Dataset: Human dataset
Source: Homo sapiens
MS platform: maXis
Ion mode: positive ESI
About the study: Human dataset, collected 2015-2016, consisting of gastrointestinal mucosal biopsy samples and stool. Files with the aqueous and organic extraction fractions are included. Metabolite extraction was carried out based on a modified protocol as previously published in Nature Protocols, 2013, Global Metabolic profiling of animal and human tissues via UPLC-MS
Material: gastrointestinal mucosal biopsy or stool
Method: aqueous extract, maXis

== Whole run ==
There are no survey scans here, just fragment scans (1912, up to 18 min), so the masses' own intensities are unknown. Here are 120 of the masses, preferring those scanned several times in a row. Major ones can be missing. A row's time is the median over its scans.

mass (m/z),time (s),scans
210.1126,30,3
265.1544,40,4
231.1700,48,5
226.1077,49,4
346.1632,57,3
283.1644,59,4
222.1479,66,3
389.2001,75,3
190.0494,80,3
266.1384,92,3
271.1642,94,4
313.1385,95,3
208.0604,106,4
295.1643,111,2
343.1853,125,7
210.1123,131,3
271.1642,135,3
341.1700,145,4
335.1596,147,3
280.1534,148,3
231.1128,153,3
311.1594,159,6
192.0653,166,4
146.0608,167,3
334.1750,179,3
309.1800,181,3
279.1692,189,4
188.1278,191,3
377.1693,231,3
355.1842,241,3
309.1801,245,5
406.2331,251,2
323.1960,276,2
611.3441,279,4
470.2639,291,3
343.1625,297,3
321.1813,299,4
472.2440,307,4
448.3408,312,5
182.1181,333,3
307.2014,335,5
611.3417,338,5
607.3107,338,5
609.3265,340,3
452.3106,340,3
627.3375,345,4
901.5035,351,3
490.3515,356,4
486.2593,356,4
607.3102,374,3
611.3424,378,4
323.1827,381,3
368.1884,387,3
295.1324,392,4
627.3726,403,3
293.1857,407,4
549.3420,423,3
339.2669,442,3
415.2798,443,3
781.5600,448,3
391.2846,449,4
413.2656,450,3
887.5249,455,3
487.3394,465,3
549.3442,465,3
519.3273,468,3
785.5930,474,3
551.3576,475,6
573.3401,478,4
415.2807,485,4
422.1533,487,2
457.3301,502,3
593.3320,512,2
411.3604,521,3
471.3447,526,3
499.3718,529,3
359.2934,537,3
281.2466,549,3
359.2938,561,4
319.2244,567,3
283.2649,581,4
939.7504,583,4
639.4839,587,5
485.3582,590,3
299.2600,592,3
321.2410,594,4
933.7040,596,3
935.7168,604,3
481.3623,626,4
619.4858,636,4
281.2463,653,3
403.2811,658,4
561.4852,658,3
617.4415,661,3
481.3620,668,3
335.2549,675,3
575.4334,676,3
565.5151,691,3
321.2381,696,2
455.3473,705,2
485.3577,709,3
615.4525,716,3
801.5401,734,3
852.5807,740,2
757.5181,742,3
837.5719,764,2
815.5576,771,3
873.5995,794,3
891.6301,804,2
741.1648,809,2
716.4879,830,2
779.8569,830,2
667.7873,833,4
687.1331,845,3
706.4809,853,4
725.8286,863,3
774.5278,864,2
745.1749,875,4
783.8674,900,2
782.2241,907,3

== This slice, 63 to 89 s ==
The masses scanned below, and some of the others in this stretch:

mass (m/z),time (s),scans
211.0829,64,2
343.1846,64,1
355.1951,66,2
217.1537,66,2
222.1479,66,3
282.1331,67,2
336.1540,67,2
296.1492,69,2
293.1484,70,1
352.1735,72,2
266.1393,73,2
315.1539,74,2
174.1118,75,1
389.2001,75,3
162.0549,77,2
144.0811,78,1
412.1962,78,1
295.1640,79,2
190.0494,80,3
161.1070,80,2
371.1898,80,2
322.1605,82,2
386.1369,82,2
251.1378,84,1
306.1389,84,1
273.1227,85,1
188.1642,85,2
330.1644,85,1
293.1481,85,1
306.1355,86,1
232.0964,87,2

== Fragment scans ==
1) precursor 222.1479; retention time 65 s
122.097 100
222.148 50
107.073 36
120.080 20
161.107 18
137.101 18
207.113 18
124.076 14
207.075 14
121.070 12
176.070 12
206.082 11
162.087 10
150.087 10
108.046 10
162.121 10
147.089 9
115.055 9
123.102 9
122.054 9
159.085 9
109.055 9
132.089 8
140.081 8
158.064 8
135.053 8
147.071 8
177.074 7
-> Composition C13H20NO2+; not identified further.
Peak assignments: 107.073 = C7H9N+•; 115.055 = C9H7+; 120.080 = C8H10N+; 122.097 = C8H12N+; 124.076 = C7H10NO+; 222.148 = C13H20NO2+ (precursor)

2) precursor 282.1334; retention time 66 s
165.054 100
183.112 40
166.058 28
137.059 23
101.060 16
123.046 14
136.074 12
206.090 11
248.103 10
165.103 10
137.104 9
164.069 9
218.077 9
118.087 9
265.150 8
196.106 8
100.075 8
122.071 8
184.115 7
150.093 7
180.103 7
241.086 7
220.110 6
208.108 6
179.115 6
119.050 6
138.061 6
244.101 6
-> Composition C14H20NO5+; not identified further.
Peak assignments: 100.075 = C5H10NO+; 101.060 = C5H9O2+; 118.087 = C5H12NO2+; 137.059 = C8H9O2+; 165.054 = C9H9O3+

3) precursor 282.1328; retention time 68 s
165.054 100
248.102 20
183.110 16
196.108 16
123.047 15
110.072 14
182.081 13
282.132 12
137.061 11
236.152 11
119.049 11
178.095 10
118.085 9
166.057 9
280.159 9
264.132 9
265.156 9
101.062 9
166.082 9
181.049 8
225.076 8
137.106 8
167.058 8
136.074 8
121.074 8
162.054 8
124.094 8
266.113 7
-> Ion C14H20NO5+, likely [M+H]+ of C14H19NO5; structure open.
Peak assignments: 119.049 = C8H7O+; 165.054 = C9H9O3+; 181.049 = C9H9O4+; 182.081 = C9H12NO3+; 225.076 = C11H13O5+; 282.132 = C14H20NO5+ (precursor)

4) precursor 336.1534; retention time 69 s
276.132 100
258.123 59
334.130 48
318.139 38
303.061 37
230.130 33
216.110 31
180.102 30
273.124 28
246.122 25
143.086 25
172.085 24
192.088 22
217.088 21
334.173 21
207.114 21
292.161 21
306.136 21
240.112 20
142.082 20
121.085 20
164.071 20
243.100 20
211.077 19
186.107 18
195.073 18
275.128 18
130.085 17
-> Best ion formula, uncertain: C16H22N3O5+. This scan alone may not settle the call.

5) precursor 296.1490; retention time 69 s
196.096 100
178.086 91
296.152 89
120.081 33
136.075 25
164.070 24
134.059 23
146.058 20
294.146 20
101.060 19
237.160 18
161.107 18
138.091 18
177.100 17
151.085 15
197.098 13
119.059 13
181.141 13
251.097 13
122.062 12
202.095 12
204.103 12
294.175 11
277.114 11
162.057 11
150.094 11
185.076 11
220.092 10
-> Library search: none. Candidate ion formulas, none certain: C15H22NO5+ 0.64. If C15H22NO5+: assigned product ions: 204.103 C12H14NO2+, 196.096 C10H14NO3+, 178.086 C10H12NO2+, 164.070 C9H10NO2+, 138.091 C8H12NO+, 136.075 C8H10NO+, 134.059 C8H8NO+, 120.081 C8H10N+, 101.060 C5H9O2+.

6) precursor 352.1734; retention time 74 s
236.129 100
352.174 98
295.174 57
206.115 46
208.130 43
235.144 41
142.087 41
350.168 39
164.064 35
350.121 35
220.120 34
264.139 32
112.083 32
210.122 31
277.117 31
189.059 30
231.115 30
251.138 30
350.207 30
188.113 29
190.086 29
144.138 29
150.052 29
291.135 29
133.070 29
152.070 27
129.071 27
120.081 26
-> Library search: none. Formula: undetermined. Losses from the precursor: C6H10O4 to 206.115. Small ions: 142.087 C7H12NO2+, 120.081 C8H10N+.

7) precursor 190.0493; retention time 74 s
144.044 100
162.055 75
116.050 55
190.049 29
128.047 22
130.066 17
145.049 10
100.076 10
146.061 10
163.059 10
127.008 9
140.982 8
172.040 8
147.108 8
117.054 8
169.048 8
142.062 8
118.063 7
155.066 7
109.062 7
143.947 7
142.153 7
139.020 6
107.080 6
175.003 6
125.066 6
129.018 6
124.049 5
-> Ion C10H8NO3+, likely [M+H]+ of C10H7NO3; structure open.
Possible structures for C10H7NO3 [M+H]+ (probability): Kynurenic acid, O=C(O)c1cc(=O)c2ccccc2[nH]1 10%; not listed 90%
Peak assignments: 116.050 = C8H6N+; 144.044 = C9H6NO+; 162.055 = C9H8NO2+; 172.040 = C10H6NO2+; 190.049 = C10H8NO3+ (precursor)

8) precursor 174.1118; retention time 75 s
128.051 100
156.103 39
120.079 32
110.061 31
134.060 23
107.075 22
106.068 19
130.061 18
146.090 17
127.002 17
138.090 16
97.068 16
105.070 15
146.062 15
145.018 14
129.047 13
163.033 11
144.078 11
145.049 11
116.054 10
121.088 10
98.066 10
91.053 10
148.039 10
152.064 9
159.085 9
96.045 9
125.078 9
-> Composition C8H16NO3+; not identified further. Much of the strong signal is not assigned to this ion.

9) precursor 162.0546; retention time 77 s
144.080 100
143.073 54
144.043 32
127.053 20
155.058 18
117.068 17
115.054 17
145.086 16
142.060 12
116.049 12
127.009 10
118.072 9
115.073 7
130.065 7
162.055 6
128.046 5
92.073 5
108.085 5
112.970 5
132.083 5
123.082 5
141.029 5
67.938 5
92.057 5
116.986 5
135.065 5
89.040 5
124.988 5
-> Composition C9H8NO2+; not identified further. May be an in-source fragment. Much of the strong signal is not assigned to this ion.

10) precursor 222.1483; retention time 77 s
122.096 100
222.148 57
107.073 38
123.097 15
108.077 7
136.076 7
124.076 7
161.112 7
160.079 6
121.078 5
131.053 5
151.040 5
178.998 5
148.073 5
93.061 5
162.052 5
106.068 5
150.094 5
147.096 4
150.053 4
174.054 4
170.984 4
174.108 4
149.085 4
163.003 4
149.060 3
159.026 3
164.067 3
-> Composition C13H20NO2+; not identified further.
Peak assignments: 107.073 = C7H9N+•; 122.096 = C8H12N+; 124.076 = C7H10NO+; 136.076 = C8H10NO+; 222.148 = C13H20NO2+ (precursor)

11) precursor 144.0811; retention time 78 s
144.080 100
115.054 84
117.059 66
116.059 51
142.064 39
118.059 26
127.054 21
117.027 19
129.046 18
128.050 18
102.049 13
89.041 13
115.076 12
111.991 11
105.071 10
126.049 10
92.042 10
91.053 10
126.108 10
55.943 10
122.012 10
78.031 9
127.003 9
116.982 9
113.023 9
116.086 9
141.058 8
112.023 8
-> Composition C10H10N+; not identified further. This scan alone may not settle the call.

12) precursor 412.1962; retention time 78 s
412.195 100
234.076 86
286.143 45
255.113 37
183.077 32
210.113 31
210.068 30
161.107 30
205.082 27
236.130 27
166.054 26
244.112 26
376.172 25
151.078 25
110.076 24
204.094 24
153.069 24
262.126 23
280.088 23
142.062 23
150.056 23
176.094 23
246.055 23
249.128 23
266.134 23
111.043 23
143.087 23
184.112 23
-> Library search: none. Formula: undetermined. Small ions: 161.107 C10H13N2+.

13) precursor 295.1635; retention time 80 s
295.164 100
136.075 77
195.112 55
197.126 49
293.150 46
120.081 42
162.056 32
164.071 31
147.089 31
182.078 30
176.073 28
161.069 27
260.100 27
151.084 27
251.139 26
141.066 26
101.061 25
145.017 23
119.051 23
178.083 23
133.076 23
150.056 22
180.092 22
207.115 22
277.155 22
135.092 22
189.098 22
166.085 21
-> Best ion formula, uncertain: C15H23N2O4+. This scan alone may not settle the call.
Possible structures for C15H22N2O4 [M+H]+ (probability): H-Tyr-Ile-OH, CCC(C)C(NC(=O)C(N)Cc1ccc(O)cc1)C(=O)O 5%; H-Tyr-Leu-OH, CC(C)CC(NC(=O)C(N)Cc1ccc(O)cc1)C(=O)O 4%; H-Leu-Tyr-OH, CC(C)CC(N)C(=O)NC(Cc1ccc(O)cc1)C(=O)O 4%; 2-(6-aminohexanoylamino)-3-(4-hydroxyphenyl)propanoic acid, NCCCCCC(=O)NC(Cc1ccc(O)cc1)C(=O)O 3%; not listed 84%
Peak assignments: 101.061 = C5H9O2+; 120.081 = C8H10N+; 133.076 = C8H9N2+; 135.092 = C8H11N2+; 136.075 = C8H10NO+; 141.066 = C6H9N2O2+; 162.056 = C9H8NO2+; 164.071 = C9H10NO2+; 180.092 = C14H12+•; 195.112 = C10H15N2O2+; 251.139 = C13H19N2O3+; 277.155 = C15H21N2O3+; 295.164 = C15H23N2O4+ (precursor)

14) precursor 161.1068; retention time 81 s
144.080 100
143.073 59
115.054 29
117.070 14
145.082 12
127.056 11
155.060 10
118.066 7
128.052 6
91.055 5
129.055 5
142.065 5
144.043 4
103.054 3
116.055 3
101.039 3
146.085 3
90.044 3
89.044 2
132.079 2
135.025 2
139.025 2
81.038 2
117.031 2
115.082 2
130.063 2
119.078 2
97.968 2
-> Composition C10H13N2+; not identified further.
Peak assignments: 91.055 = C7H7+; 115.054 = C9H7+; 117.070 = C9H9+; 118.066 = C8H8N+; 143.073 = C10H9N+•; 144.080 = C10H10N+

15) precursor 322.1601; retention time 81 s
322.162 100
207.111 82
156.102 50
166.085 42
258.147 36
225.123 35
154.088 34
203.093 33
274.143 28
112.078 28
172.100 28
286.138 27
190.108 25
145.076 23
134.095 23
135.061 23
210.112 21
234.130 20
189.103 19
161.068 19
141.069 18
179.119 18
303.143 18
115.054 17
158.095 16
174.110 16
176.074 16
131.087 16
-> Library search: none. Formula: undetermined. Small ions: 145.076 C9H9N2+, 141.069 C11H9+, 115.054 C9H7+.

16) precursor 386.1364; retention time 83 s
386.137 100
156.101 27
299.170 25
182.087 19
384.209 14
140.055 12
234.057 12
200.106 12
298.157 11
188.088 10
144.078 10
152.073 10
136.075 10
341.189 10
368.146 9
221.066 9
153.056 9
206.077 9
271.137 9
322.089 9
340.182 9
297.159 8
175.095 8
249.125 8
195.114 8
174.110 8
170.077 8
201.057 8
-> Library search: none. Formula: undetermined. Small ions: 153.056 C8H9O3+.

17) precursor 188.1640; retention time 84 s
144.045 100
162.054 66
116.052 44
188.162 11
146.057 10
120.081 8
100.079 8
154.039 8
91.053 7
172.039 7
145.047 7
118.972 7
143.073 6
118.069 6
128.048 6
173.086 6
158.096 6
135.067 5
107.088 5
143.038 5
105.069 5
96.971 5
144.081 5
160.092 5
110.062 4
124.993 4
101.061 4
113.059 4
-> Best ion formula, uncertain: C10H22NO2+. Much of the strong signal is not assigned to this ion.

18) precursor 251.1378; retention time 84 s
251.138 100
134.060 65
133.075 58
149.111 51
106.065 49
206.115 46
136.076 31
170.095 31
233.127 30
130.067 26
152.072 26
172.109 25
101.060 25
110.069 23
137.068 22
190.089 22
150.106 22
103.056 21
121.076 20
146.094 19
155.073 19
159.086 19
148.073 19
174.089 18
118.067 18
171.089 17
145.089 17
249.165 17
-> Best ion formula, uncertain: C13H19N2O3+.

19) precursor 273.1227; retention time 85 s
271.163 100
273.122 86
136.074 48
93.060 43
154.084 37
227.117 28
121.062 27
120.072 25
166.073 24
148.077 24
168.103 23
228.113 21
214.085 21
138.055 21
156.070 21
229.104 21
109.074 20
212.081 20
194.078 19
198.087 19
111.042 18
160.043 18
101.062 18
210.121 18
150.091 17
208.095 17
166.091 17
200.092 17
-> Best ion formula, uncertain: C15H17N2O3+.

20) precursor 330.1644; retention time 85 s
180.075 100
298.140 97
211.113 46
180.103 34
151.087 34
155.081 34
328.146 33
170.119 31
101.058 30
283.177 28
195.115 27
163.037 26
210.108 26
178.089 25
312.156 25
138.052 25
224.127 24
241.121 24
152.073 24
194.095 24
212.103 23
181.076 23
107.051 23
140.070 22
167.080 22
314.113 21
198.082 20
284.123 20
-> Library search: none. Formula: undetermined. Losses from the precursor: H2O to 312.156, CH4O to 298.140, C2H6O to 284.123. Small ions: 151.087 C8H11N2O+.

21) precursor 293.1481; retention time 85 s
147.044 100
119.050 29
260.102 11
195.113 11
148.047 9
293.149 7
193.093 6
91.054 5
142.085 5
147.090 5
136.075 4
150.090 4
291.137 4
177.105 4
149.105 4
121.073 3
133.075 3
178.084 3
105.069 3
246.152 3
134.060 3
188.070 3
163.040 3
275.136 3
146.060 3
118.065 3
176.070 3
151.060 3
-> Ion C15H21N2O4+, likely [M+H]+ of C15H20N2O4; structure open.
Possible structures for C15H20N2O4 [M+H]+ (probability): NCCCCC(NC(=O)C=Cc1ccc(O)cc1)C(=O)O (in silico) 11%; NC(CCCCNC(=O)C=Cc1ccc(O)cc1)C(=O)O (in silico) 3%; not listed 86%
Peak assignments: 91.054 = C7H7+; 119.050 = C8H7O+; 136.075 = C8H10NO+; 147.044 = C9H7O2+; 195.113 = C10H15N2O2+; 293.149 = C15H21N2O4+ (precursor)

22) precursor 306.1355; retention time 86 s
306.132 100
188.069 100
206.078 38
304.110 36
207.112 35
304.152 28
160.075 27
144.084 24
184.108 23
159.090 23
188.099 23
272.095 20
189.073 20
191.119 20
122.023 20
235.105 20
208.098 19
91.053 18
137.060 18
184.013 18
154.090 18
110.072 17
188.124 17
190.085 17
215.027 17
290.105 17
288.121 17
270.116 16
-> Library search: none. Formula: undetermined. Losses from the precursor: 2 H2O to 270.116, C6H10O5 to 144.084.

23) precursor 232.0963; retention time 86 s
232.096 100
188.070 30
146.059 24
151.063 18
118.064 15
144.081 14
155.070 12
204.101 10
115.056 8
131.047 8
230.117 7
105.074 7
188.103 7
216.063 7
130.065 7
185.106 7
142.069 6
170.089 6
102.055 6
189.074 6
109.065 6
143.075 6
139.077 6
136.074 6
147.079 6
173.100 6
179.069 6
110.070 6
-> Composition C13H14NO3+; not identified further.
Peak assignments: 102.055 = C4H8NO2+; 109.065 = C7H9O+; 130.065 = C9H8N+; 144.081 = C10H10N+; 146.059 = C9H8NO+; 151.063 = C8H9NO2+•; 155.070 = C8H11O3+; 179.069 = C10H11O3+; 188.070 = C11H10NO2+; 204.101 = C12H14NO2+; 232.096 = C13H14NO3+ (precursor)

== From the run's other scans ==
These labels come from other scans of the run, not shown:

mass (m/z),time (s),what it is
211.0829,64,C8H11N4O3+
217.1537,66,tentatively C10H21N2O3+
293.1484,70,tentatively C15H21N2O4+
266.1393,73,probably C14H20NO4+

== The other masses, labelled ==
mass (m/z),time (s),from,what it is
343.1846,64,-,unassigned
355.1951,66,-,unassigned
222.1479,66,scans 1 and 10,C13H20NO2+
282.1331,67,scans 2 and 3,probably C14H19NO5 [M+H]+
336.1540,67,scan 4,tentatively C16H22N3O5+
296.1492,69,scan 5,unassigned
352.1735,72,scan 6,unassigned
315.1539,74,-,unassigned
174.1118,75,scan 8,probably C8H16NO3+ (the spectrum may be mixed)
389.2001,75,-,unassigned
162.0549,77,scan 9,probably C9H8NO2+ (the spectrum may be mixed)
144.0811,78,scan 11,probably C10H10N+
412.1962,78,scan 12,unassigned
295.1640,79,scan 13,tentatively C15H23N2O4+
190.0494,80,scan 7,probably C10H7NO3 [M+H]+
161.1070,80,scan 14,C10H13N2+
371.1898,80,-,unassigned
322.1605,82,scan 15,unassigned
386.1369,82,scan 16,unassigned
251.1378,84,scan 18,tentatively C13H19N2O3+
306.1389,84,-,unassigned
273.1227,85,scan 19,tentatively C15H17N2O3+
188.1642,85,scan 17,tentatively C10H22NO2+ (the spectrum may be mixed)
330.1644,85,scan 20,unassigned
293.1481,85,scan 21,probably C15H20N2O4 [M+H]+
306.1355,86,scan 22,unassigned
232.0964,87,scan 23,C13H14NO3+